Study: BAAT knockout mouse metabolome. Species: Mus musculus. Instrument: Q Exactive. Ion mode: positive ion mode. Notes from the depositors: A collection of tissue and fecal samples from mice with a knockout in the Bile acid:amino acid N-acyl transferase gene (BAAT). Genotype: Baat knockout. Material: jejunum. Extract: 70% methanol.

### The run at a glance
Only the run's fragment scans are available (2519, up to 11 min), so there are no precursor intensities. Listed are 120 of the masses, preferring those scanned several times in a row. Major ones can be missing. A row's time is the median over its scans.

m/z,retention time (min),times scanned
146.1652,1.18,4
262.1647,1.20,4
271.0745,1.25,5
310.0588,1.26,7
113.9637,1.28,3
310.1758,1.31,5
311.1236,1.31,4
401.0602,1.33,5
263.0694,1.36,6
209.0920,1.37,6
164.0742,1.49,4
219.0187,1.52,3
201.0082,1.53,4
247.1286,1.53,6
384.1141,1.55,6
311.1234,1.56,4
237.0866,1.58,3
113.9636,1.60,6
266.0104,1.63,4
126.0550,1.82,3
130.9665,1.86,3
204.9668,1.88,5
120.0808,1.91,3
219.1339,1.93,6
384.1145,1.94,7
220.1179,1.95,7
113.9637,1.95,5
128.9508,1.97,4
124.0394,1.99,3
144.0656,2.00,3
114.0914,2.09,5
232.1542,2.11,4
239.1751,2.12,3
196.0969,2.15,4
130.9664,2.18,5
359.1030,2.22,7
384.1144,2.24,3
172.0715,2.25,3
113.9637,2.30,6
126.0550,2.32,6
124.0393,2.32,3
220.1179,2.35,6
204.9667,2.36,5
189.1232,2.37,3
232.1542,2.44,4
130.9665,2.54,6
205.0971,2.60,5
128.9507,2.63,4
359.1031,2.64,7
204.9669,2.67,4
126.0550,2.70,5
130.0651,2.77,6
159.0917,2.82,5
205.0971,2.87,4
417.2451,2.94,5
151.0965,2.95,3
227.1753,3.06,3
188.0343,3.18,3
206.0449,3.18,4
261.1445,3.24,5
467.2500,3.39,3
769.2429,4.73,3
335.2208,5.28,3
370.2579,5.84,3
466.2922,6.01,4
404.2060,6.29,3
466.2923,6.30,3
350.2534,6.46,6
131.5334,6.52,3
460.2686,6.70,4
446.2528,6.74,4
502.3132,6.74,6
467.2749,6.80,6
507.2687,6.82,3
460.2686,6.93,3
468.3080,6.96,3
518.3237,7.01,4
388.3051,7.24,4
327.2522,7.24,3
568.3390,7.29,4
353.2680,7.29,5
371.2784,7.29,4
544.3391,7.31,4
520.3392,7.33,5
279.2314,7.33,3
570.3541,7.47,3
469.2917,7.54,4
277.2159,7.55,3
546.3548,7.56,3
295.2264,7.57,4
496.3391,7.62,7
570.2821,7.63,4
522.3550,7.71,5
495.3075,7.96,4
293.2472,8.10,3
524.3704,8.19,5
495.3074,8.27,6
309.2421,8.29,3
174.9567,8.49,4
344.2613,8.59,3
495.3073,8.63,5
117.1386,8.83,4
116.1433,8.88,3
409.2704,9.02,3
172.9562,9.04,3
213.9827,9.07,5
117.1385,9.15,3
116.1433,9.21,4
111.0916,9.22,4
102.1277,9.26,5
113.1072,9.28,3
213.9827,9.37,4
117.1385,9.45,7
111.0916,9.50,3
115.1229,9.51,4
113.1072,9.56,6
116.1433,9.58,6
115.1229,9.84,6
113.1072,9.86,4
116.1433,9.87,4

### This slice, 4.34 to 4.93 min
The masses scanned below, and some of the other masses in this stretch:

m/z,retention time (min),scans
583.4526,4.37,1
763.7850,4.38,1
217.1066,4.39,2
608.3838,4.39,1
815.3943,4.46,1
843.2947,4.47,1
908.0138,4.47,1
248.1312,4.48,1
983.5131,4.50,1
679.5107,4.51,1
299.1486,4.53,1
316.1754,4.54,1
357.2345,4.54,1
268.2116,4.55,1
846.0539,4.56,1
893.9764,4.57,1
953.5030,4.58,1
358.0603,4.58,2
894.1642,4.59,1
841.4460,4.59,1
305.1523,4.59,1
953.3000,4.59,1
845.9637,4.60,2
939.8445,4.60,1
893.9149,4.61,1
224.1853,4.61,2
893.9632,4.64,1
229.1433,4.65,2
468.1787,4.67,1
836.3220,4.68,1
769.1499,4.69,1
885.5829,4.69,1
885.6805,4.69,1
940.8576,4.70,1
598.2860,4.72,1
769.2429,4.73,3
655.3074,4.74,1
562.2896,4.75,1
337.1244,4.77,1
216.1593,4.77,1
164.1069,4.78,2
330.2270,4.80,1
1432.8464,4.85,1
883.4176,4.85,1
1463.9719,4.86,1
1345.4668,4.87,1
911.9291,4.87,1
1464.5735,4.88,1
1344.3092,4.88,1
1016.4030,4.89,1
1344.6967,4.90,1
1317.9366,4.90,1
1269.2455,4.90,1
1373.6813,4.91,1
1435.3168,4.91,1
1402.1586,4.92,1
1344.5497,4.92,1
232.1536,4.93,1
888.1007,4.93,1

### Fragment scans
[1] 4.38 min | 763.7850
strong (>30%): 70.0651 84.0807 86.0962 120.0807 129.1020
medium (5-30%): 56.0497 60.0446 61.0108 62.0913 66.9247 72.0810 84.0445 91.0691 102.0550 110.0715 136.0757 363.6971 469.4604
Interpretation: Fragments with one fitting formula: 136.0757 C8H10NO+, 129.1020 C6H13N2O+, 120.0807 C8H10N+, 102.0550 C4H8NO2+, 86.0962 C5H12N+, 84.0807 C5H10N+, 84.0445 C4H6NO+, 72.0810 C4H10N+, 70.0651 C4H8N+, 60.0446 C2H6NO+, 56.0497 C3H6N+. Often a marker: 136.0757 (tyrosine immonium), 120.0807 (phenylalanine immonium), 86.0962 (leucine or isoleucine immonium); isomers are possible. No formula scored well. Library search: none.

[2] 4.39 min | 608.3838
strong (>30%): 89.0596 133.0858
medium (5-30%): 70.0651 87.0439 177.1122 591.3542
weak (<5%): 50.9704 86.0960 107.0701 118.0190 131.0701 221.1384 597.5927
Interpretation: Ion formula C26H58NO14+; adduct and structure open. Class: Organooxygen compounds.
Peaks:
  m/z 87.0439 C4H7O2+
  m/z 89.0596 C4H9O2+
  m/z 133.0858 C6H13O3+
  m/z 177.1122 C8H17O4+

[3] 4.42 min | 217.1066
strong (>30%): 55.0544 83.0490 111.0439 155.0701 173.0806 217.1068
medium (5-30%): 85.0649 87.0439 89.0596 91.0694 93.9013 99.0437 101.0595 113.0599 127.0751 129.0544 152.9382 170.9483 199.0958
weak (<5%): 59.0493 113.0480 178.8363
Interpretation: Likely formula C10H16O5 ([M+H]+, ion C10H17O5+).
Peaks:
  m/z 55.0544 C4H7+
  m/z 59.0493 C3H7O+
  m/z 83.0490 C5H7O+
  m/z 85.0649 C5H9O+
  m/z 87.0439 C4H7O2+
  m/z 89.0596 C4H9O2+
  m/z 99.0437 C5H7O2+
  m/z 101.0595 C5H9O2+
  m/z 111.0439 C6H7O2+
  m/z 113.0599 C6H9O2+
  m/z 127.0751 C7H11O2+
  m/z 129.0544 C6H9O3+
  m/z 155.0701 C8H11O3+
  m/z 173.0806 C8H13O4+
  m/z 199.0958 C10H15O4+
  m/z 217.1068 C10H17O5+ precursor

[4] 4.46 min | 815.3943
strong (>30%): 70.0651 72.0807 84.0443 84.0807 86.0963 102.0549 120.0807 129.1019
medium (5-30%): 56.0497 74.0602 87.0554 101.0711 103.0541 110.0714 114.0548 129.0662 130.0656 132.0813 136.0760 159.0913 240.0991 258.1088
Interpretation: Fragments with one fitting formula: 159.0913 C10H11N2+, 136.0760 C8H10NO+, 132.0813 C9H10N+, 130.0656 C9H8N+, 129.1019 C6H13N2O+, 129.0662 C5H9N2O2+, 120.0807 C8H10N+, 114.0548 C5H8NO2+, 103.0541 C8H7+, 102.0549 C4H8NO2+, 101.0711 C4H9N2O+, 87.0554 C3H7N2O+, 86.0963 C5H12N+, 84.0807 C5H10N+, 84.0443 C4H6NO+, 74.0602 C3H8NO+, 72.0807 C4H10N+, 70.0651 C4H8N+, 56.0497 C3H6N+. Often a marker: 159.0913 (tryptophan immonium), 130.0656 (indole methylene), 120.0807 (phenylalanine immonium); isomers are possible. No formula scored well. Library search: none.

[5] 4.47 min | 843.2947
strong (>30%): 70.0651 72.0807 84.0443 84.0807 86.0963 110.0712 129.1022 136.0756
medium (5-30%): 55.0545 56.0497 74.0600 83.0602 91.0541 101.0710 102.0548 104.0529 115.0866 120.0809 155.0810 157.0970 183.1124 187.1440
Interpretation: Fragments with one fitting formula: 157.0970 C7H13N2O2+, 136.0756 C8H10NO+, 129.1022 C6H13N2O+, 120.0809 C8H10N+, 115.0866 C5H11N2O+, 110.0712 C5H8N3+, 102.0548 C4H8NO2+, 101.0710 C4H9N2O+, 91.0541 C7H7+, 86.0963 C5H12N+, 84.0807 C5H10N+, 84.0443 C4H6NO+, 83.0602 C4H7N2+, 74.0600 C3H8NO+, 72.0807 C4H10N+, 70.0651 C4H8N+, 56.0497 C3H6N+, 55.0545 C4H7+. Often a marker: 136.0756 (tyrosine immonium), 120.0809 (phenylalanine immonium), 110.0712 (histidine immonium); isomers are possible. No formula scored well. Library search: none.

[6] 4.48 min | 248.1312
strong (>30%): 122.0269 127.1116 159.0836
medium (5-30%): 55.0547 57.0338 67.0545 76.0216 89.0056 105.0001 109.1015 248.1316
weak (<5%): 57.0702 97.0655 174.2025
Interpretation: Likely formula C11H21NO3S ([M+H]+, ion C11H22NO3S+).
Structure candidates for C11H21NO3S [M+H]+, most likely first:
  CCCCCC(=O)CCSCC(N)C(=O)O (in silico) (0.16)
  not listed (0.84)
Peaks:
  m/z 55.0547 C4H7+
  m/z 57.0338 C3H5O+
  m/z 67.0545 C5H7+
  m/z 76.0216 C2H6NS+
  m/z 89.0056 C3H5OS+
  m/z 105.0001 C3H5O2S+
  m/z 109.1015 C8H13+
  m/z 122.0269 C3H8NO2S+
  m/z 127.1116 C8H15O+
  m/z 159.0836 C8H15OS+
  m/z 248.1316 C11H22NO3S+ precursor

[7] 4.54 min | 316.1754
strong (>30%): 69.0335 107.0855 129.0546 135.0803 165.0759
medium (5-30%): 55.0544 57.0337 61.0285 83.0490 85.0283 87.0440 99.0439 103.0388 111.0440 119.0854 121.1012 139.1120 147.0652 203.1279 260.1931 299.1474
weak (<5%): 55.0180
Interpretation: Ion formula C15H26NO6+; adduct and structure open.
Peaks:
  m/z 55.0180 C3H3O+
  m/z 55.0544 C4H7+
  m/z 57.0337 C3H5O+
  m/z 61.0285 C2H5O2+
  m/z 69.0335 C4H5O+
  m/z 83.0490 C5H7O+
  m/z 85.0283 C4H5O2+
  m/z 87.0440 C4H7O2+
  m/z 99.0439 C5H7O2+
  m/z 103.0388 C4H7O3+
  m/z 107.0855 C8H11+
  m/z 111.0440 C6H7O2+
  m/z 119.0854 C9H11+
  m/z 121.1012 C9H13+
  m/z 129.0546 C6H9O3+
  m/z 135.0803 C9H11O+
  m/z 139.1120 C9H15O+
  m/z 147.0652 C6H11O4+
  m/z 165.0759 C6H13O5+
  m/z 203.1279 C10H19O4+
  m/z 299.1474 C15H23O6+

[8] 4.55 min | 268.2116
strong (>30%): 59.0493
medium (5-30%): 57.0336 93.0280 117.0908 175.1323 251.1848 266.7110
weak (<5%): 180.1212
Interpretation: Likely formula C12H26O5 ([M+NH4]+, ion C12H30NO5+).
Structure candidates for C12H26O5 [M+NH4]+, most likely first:
  3-[3-[3-(3-hydroxypropoxy)propoxy]propoxy]propan-1-ol, OCCCOCCCOCCCOCCCO (0.48)
  Tetrapropylene glycol, CC(O)COC(C)COC(C)COC(C)CO (0.23)
  not listed (0.29)
Peaks:
  m/z 57.0336 C3H5O+
  m/z 59.0493 C3H7O+
  m/z 117.0908 C6H13O2+
  m/z 175.1323 C9H19O3+
  m/z 251.1848 C12H27O5+

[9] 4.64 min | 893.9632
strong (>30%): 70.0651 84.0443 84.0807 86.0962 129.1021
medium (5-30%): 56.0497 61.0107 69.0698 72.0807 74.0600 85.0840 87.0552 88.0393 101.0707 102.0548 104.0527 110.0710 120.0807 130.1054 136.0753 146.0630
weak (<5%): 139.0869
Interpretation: Fragments with one fitting formula: 129.1021 C6H13N2O+, 120.0807 C8H10N+, 110.0710 C5H8N3+, 102.0548 C4H8NO2+, 101.0707 C4H9N2O+, 88.0393 C3H6NO2+, 87.0552 C3H7N2O+, 86.0962 C5H12N+, 84.0807 C5H10N+, 84.0443 C4H6NO+, 74.0600 C3H8NO+, 72.0807 C4H10N+, 70.0651 C4H8N+, 69.0698 C5H9+, 56.0497 C3H6N+. Often a marker: 120.0807 (phenylalanine immonium), 86.0962 (leucine or isoleucine immonium), 84.0807 (lysine or pipecolate immonium); isomers are possible. No formula scored well. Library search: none.

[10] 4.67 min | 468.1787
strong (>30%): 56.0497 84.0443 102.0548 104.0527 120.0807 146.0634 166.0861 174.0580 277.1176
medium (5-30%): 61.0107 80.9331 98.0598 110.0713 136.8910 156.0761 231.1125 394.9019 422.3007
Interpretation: Likely formula C21H29N3O7S ([M+H]+, ion C21H30N3O7S+). Class: Polypeptides.
Structure candidates for C21H29N3O7S [M+H]+, most likely first:
  CSCCC(NC(C)=O)C(=O)NC(CCC(=O)O)C(=O)NC(Cc1ccccc1)C(=O)O (in silico) (0.22)
  not listed (0.78)
Peaks:
  m/z 56.0497 C3H6N+
  m/z 61.0107 C2H5S+
  m/z 84.0443 C4H6NO+
  m/z 98.0598 C5H8NO+
  m/z 102.0548 C4H8NO2+
  m/z 104.0527 C4H10NS+
  m/z 110.0713 C5H8N3+
  m/z 120.0807 C8H10N+
  m/z 146.0634 C6H12NOS+
  m/z 156.0761 C6H10N3O2+
  m/z 166.0861 C9H12NO2+
  m/z 174.0580 C7H12NO2S+
  m/z 231.1125 C13H15N2O2+
  m/z 277.1176 C14H17N2O4+

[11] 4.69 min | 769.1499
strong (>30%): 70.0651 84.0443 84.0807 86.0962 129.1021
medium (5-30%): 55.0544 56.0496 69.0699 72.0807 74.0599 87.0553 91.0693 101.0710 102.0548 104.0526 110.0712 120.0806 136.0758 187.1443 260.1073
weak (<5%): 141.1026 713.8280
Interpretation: Fragments with one fitting formula: 136.0758 C8H10NO+, 129.1021 C6H13N2O+, 120.0806 C8H10N+, 110.0712 C5H8N3+, 102.0548 C4H8NO2+, 101.0710 C4H9N2O+, 87.0553 C3H7N2O+, 86.0962 C5H12N+, 84.0807 C5H10N+, 84.0443 C4H6NO+, 74.0599 C3H8NO+, 72.0807 C4H10N+, 70.0651 C4H8N+, 69.0699 C5H9+, 56.0496 C3H6N+, 55.0544 C4H7+. Often a marker: 110.0712 (histidine immonium), 86.0962 (leucine or isoleucine immonium), 84.0807 (lysine or pipecolate immonium); isomers are possible. No formula scored well. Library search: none.

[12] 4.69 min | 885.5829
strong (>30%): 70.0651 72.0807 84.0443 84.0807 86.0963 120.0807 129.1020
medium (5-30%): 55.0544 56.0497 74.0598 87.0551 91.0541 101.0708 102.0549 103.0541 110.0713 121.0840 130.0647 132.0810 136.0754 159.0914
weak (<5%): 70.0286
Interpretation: Fragments with one fitting formula: 159.0914 C10H11N2+, 136.0754 C8H10NO+, 132.0810 C9H10N+, 130.0647 C9H8N+, 129.1020 C6H13N2O+, 120.0807 C8H10N+, 110.0713 C5H8N3+, 103.0541 C8H7+, 102.0549 C4H8NO2+, 101.0708 C4H9N2O+, 91.0541 C7H7+, 87.0551 C3H7N2O+, 86.0963 C5H12N+, 84.0807 C5H10N+, 84.0443 C4H6NO+, 74.0598 C3H8NO+, 72.0807 C4H10N+, 70.0651 C4H8N+, 56.0497 C3H6N+, 55.0544 C4H7+. Often a marker: 159.0914 (tryptophan immonium), 136.0754 (tyrosine immonium), 120.0807 (phenylalanine immonium); isomers are possible. No formula scored well. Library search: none.

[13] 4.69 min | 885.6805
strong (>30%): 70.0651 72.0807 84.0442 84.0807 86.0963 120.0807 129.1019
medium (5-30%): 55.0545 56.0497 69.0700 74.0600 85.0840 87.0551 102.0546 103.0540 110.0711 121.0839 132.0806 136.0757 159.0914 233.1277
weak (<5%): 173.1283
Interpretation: Fragments with one fitting formula: 159.0914 C10H11N2+, 136.0757 C8H10NO+, 132.0806 C9H10N+, 129.1019 C6H13N2O+, 120.0807 C8H10N+, 110.0711 C5H8N3+, 103.0540 C8H7+, 102.0546 C4H8NO2+, 87.0551 C3H7N2O+, 86.0963 C5H12N+, 84.0807 C5H10N+, 84.0442 C4H6NO+, 74.0600 C3H8NO+, 72.0807 C4H10N+, 70.0651 C4H8N+, 69.0700 C5H9+, 56.0497 C3H6N+, 55.0545 C4H7+. Often a marker: 136.0757 (tyrosine immonium), 120.0807 (phenylalanine immonium), 86.0963 (leucine or isoleucine immonium); isomers are possible. No formula scored well. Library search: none.

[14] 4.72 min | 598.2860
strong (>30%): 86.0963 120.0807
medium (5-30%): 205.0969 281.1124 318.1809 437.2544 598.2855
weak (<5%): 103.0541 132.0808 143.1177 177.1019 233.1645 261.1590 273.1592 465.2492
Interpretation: Likely formula C30H39N5O8 ([M+H]+, ion C30H40N5O8+). Class: Polypeptides.
Structure candidates for C30H39N5O8 [M+H]+, most likely first:
  CC(C)CC(NC(=O)CNC(=O)C(N)Cc1ccccc1)C(=O)NC(Cc1ccccc1)C(=O)NC(CC(=O)O)C(=O)O (in silico) (0.17)
  not listed (0.83)
Peaks:
  m/z 86.0963 C5H12N+
  m/z 120.0807 C8H10N+
  m/z 177.1019 C10H13N2O+
  m/z 205.0969 C11H13N2O2+
  m/z 281.1124 C13H17N2O5+
  m/z 318.1809 C17H24N3O3+
  m/z 598.2855 C30H40N5O8+ precursor

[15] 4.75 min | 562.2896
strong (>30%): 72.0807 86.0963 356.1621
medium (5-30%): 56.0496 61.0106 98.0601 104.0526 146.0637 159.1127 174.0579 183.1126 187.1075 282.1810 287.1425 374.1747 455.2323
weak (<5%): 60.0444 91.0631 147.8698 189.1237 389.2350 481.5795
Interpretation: Likely formula C24H43N5O8S ([M+H]+, ion C24H44N5O8S+). Class: Carboxylic acids and derivatives.
Structure candidates for C24H43N5O8S [M+H]+, most likely first:
  CSCCC(NC(C)=O)C(=O)NC(CC(C)C)C(=O)NC(CO)C(=O)NC(C(=O)NC(C)C(=O)O)C(C)C (in silico) (0.16)
  not listed (0.84)
Peaks:
  m/z 56.0496 C3H6N+
  m/z 61.0106 C2H5S+
  m/z 72.0807 C4H10N+
  m/z 86.0963 C5H12N+
  m/z 98.0601 C5H8NO+
  m/z 104.0526 C4H10NS+
  m/z 146.0637 C6H12NOS+
  m/z 159.1127 C7H15N2O2+
  m/z 174.0579 C7H12NO2S+
  m/z 183.1126 C9H15N2O2+
  m/z 187.1075 C8H15N2O3+
  m/z 189.1237 C8H17N2O3+
  m/z 282.1810 C14H24N3O3+
  m/z 374.1747 C16H28N3O5S+
  m/z 455.2323 C21H35N4O5S+

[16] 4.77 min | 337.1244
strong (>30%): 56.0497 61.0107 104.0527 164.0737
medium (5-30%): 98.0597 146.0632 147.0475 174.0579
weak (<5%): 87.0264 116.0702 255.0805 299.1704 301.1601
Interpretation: Likely formula C13H24N2O4S2 ([M+H]+, ion C13H25N2O4S2+). Class: Carboxylic acids and derivatives.
Structure candidates for C13H24N2O4S2 [M+H]+, most likely first:
  COC(=O)C(CCSC)NC(=O)C(CCSC)NC(C)=O (in silico) (0.20)
  not listed (0.80)
Peaks:
  m/z 56.0497 C3H6N+
  m/z 61.0107 C2H5S+
  m/z 87.0264 C4H7S+
  m/z 98.0597 C5H8NO+
  m/z 104.0527 C4H10NS+
  m/z 116.0702 C5H10NO2+
  m/z 146.0632 C6H12NOS+
  m/z 147.0475 C6H11O2S+
  m/z 164.0737 C6H14NO2S+
  m/z 174.0579 C7H12NO2S+
  m/z 255.0805 C11H15N2O3S+

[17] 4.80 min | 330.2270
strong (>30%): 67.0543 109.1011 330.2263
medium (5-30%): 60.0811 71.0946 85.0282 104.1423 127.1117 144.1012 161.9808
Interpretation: Likely formula C17H31NO5 ([M+H]+, ion C17H32NO5+).
Peaks:
  m/z 60.0811 C3H10N+
  m/z 67.0543 C5H7+
  m/z 85.0282 C4H5O2+
  m/z 109.1011 C8H13+
  m/z 127.1117 C8H15O+
  m/z 144.1012 C7H14NO2+
  m/z 330.2263 C17H32NO5+ precursor

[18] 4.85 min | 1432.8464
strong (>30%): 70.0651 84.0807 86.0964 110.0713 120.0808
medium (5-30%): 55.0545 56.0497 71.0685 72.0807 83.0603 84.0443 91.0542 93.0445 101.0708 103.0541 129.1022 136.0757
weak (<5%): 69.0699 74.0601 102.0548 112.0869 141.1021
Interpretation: Fragments with one fitting formula: 136.0757 C8H10NO+, 129.1022 C6H13N2O+, 120.0808 C8H10N+, 110.0713 C5H8N3+, 103.0541 C8H7+, 101.0708 C4H9N2O+, 93.0445 C5H5N2+, 91.0542 C7H7+, 86.0964 C5H12N+, 84.0807 C5H10N+, 84.0443 C4H6NO+, 83.0603 C4H7N2+, 72.0807 C4H10N+, 70.0651 C4H8N+, 56.0497 C3H6N+, 55.0545 C4H7+. Often a marker: 136.0757 (tyrosine immonium), 120.0808 (phenylalanine immonium), 110.0713 (histidine immonium); isomers are possible. No formula scored well. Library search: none.

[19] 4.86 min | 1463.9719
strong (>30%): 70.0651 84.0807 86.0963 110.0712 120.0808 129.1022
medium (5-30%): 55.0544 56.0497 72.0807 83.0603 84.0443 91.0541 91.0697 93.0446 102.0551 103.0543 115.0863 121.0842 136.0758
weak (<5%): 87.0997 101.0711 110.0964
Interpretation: Fragments with one fitting formula: 136.0758 C8H10NO+, 129.1022 C6H13N2O+, 120.0808 C8H10N+, 115.0863 C5H11N2O+, 110.0712 C5H8N3+, 103.0543 C8H7+, 102.0551 C4H8NO2+, 93.0446 C5H5N2+, 91.0541 C7H7+, 86.0963 C5H12N+, 84.0807 C5H10N+, 84.0443 C4H6NO+, 83.0603 C4H7N2+, 72.0807 C4H10N+, 70.0651 C4H8N+, 56.0497 C3H6N+, 55.0544 C4H7+. Often a marker: 136.0758 (tyrosine immonium), 120.0808 (phenylalanine immonium), 110.0712 (histidine immonium); isomers are possible. No formula scored well. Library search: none.

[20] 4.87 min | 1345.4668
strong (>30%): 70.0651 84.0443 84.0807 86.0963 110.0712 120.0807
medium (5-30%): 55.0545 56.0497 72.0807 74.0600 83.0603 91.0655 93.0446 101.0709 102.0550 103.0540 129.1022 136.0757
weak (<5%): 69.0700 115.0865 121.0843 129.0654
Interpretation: Fragments with one fitting formula: 136.0757 C8H10NO+, 129.1022 C6H13N2O+, 120.0807 C8H10N+, 110.0712 C5H8N3+, 103.0540 C8H7+, 102.0550 C4H8NO2+, 101.0709 C4H9N2O+, 93.0446 C5H5N2+, 86.0963 C5H12N+, 84.0807 C5H10N+, 84.0443 C4H6NO+, 83.0603 C4H7N2+, 74.0600 C3H8NO+, 72.0807 C4H10N+, 70.0651 C4H8N+, 56.0497 C3H6N+, 55.0545 C4H7+. Often a marker: 120.0807 (phenylalanine immonium), 110.0712 (histidine immonium), 86.0963 (leucine or isoleucine immonium); isomers are possible. No formula scored well. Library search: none.

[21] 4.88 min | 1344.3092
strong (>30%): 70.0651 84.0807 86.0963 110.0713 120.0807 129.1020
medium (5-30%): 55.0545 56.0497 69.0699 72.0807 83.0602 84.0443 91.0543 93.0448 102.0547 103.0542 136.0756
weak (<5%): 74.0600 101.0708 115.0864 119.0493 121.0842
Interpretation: Fragments with one fitting formula: 136.0756 C8H10NO+, 129.1020 C6H13N2O+, 120.0807 C8H10N+, 110.0713 C5H8N3+, 103.0542 C8H7+, 102.0547 C4H8NO2+, 93.0448 C5H5N2+, 91.0543 C7H7+, 86.0963 C5H12N+, 84.0807 C5H10N+, 84.0443 C4H6NO+, 83.0602 C4H7N2+, 72.0807 C4H10N+, 70.0651 C4H8N+, 69.0699 C5H9+, 56.0497 C3H6N+, 55.0545 C4H7+. Often a marker: 136.0756 (tyrosine immonium), 120.0807 (phenylalanine immonium), 110.0713 (histidine immonium); isomers are possible. No formula scored well. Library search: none.

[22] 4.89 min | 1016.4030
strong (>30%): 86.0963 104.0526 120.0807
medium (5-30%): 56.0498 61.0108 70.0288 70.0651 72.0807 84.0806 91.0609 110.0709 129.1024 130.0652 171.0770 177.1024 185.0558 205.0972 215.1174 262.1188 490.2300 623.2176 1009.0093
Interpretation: Fragments with one fitting formula: 130.0652 C9H8N+, 129.1024 C6H13N2O+, 120.0807 C8H10N+, 110.0709 C5H8N3+, 86.0963 C5H12N+, 84.0806 C5H10N+, 72.0807 C4H10N+, 70.0651 C4H8N+, 70.0288 C3H4NO+, 56.0498 C3H6N+. Often a marker: 120.0807 (phenylalanine immonium), 86.0963 (leucine or isoleucine immonium), 70.0651 (proline immonium); isomers are possible. No formula scored well. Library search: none.

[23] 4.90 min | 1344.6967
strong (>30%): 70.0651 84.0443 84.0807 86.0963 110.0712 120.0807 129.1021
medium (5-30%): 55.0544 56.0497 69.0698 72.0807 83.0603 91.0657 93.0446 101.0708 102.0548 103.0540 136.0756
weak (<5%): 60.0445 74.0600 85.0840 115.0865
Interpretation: Fragments with one fitting formula: 136.0756 C8H10NO+, 129.1021 C6H13N2O+, 120.0807 C8H10N+, 110.0712 C5H8N3+, 103.0540 C8H7+, 102.0548 C4H8NO2+, 101.0708 C4H9N2O+, 93.0446 C5H5N2+, 86.0963 C5H12N+, 84.0807 C5H10N+, 84.0443 C4H6NO+, 83.0603 C4H7N2+, 72.0807 C4H10N+, 70.0651 C4H8N+, 69.0698 C5H9+, 56.0497 C3H6N+, 55.0544 C4H7+. Often a marker: 120.0807 (phenylalanine immonium), 110.0712 (histidine immonium), 86.0963 (leucine or isoleucine immonium); isomers are possible. No formula scored well. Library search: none.

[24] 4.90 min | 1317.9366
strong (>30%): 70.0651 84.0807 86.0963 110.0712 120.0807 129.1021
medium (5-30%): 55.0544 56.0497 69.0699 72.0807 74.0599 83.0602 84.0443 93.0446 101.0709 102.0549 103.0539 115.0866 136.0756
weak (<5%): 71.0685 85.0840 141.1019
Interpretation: Fragments with one fitting formula: 136.0756 C8H10NO+, 129.1021 C6H13N2O+, 120.0807 C8H10N+, 115.0866 C5H11N2O+, 110.0712 C5H8N3+, 103.0539 C8H7+, 102.0549 C4H8NO2+, 101.0709 C4H9N2O+, 93.0446 C5H5N2+, 86.0963 C5H12N+, 84.0807 C5H10N+, 84.0443 C4H6NO+, 83.0602 C4H7N2+, 74.0599 C3H8NO+, 72.0807 C4H10N+, 70.0651 C4H8N+, 69.0699 C5H9+, 56.0497 C3H6N+, 55.0544 C4H7+. Often a marker: 136.0756 (tyrosine immonium), 120.0807 (phenylalanine immonium), 110.0712 (histidine immonium); isomers are possible. No formula scored well. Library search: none.

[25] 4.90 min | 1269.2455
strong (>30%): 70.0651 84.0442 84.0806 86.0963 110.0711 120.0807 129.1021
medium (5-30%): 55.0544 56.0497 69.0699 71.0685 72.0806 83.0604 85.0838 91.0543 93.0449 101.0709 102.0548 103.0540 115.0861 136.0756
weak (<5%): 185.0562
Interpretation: Fragments with one fitting formula: 136.0756 C8H10NO+, 129.1021 C6H13N2O+, 120.0807 C8H10N+, 115.0861 C5H11N2O+, 110.0711 C5H8N3+, 103.0540 C8H7+, 102.0548 C4H8NO2+, 101.0709 C4H9N2O+, 93.0449 C5H5N2+, 91.0543 C7H7+, 86.0963 C5H12N+, 84.0806 C5H10N+, 84.0442 C4H6NO+, 83.0604 C4H7N2+, 72.0806 C4H10N+, 70.0651 C4H8N+, 69.0699 C5H9+, 56.0497 C3H6N+, 55.0544 C4H7+. Often a marker: 136.0756 (tyrosine immonium), 120.0807 (phenylalanine immonium), 110.0711 (histidine immonium); isomers are possible. No formula scored well. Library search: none.

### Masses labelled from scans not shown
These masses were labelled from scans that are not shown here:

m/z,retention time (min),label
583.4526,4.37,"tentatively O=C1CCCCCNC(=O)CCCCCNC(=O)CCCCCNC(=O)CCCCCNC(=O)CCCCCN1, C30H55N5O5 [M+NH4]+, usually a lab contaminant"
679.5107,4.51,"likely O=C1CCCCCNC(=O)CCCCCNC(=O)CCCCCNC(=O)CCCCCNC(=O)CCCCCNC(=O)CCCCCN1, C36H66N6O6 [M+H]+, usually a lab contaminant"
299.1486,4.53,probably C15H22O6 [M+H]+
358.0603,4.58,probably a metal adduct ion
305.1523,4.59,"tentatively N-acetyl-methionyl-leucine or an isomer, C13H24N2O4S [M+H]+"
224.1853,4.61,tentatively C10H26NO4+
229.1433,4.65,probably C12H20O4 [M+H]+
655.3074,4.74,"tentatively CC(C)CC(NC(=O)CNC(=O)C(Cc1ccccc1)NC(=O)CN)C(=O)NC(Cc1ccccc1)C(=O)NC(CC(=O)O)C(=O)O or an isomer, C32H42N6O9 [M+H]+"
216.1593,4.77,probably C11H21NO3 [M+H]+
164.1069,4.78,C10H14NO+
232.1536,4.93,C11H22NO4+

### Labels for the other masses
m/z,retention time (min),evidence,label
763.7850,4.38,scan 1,no label
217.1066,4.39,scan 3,probably C10H16O5 [M+H]+
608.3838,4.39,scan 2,C26H58NO14+
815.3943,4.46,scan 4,no label
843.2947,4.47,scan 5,no label
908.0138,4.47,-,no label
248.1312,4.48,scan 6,probably C11H21NO3S [M+H]+
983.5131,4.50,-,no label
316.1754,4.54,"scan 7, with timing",probably [M+NH4]+ of the molecule that gives 299.1486 (C15H22O6)
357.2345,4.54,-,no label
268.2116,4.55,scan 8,probably C12H26O5 [M+NH4]+
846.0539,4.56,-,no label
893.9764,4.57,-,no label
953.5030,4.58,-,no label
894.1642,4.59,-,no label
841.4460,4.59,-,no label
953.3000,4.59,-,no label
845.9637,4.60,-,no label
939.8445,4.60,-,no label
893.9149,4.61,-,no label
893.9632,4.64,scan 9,no label
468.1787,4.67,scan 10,probably C21H29N3O7S [M+H]+
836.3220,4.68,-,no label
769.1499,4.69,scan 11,no label
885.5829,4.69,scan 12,no label
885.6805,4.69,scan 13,no label
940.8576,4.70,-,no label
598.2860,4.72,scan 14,probably C30H39N5O8 [M+H]+
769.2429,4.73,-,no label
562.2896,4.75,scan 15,probably C24H43N5O8S [M+H]+
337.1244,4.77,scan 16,probably C13H24N2O4S2 [M+H]+
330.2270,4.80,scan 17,probably C17H31NO5 [M+H]+
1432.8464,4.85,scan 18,no label
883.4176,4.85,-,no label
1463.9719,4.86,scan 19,no label
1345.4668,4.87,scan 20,no label
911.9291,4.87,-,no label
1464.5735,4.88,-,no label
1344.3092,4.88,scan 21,no label
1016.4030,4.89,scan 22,no label
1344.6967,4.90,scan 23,no label
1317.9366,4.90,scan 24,no label
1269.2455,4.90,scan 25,no label
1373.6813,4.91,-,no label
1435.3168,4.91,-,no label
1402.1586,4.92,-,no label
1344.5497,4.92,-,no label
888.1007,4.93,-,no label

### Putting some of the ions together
- At 4.53 min, 2 masses probably come from one molecule, C15H22O6: 299.1486 [M+H]+ and 316.1754 [M+NH4]+.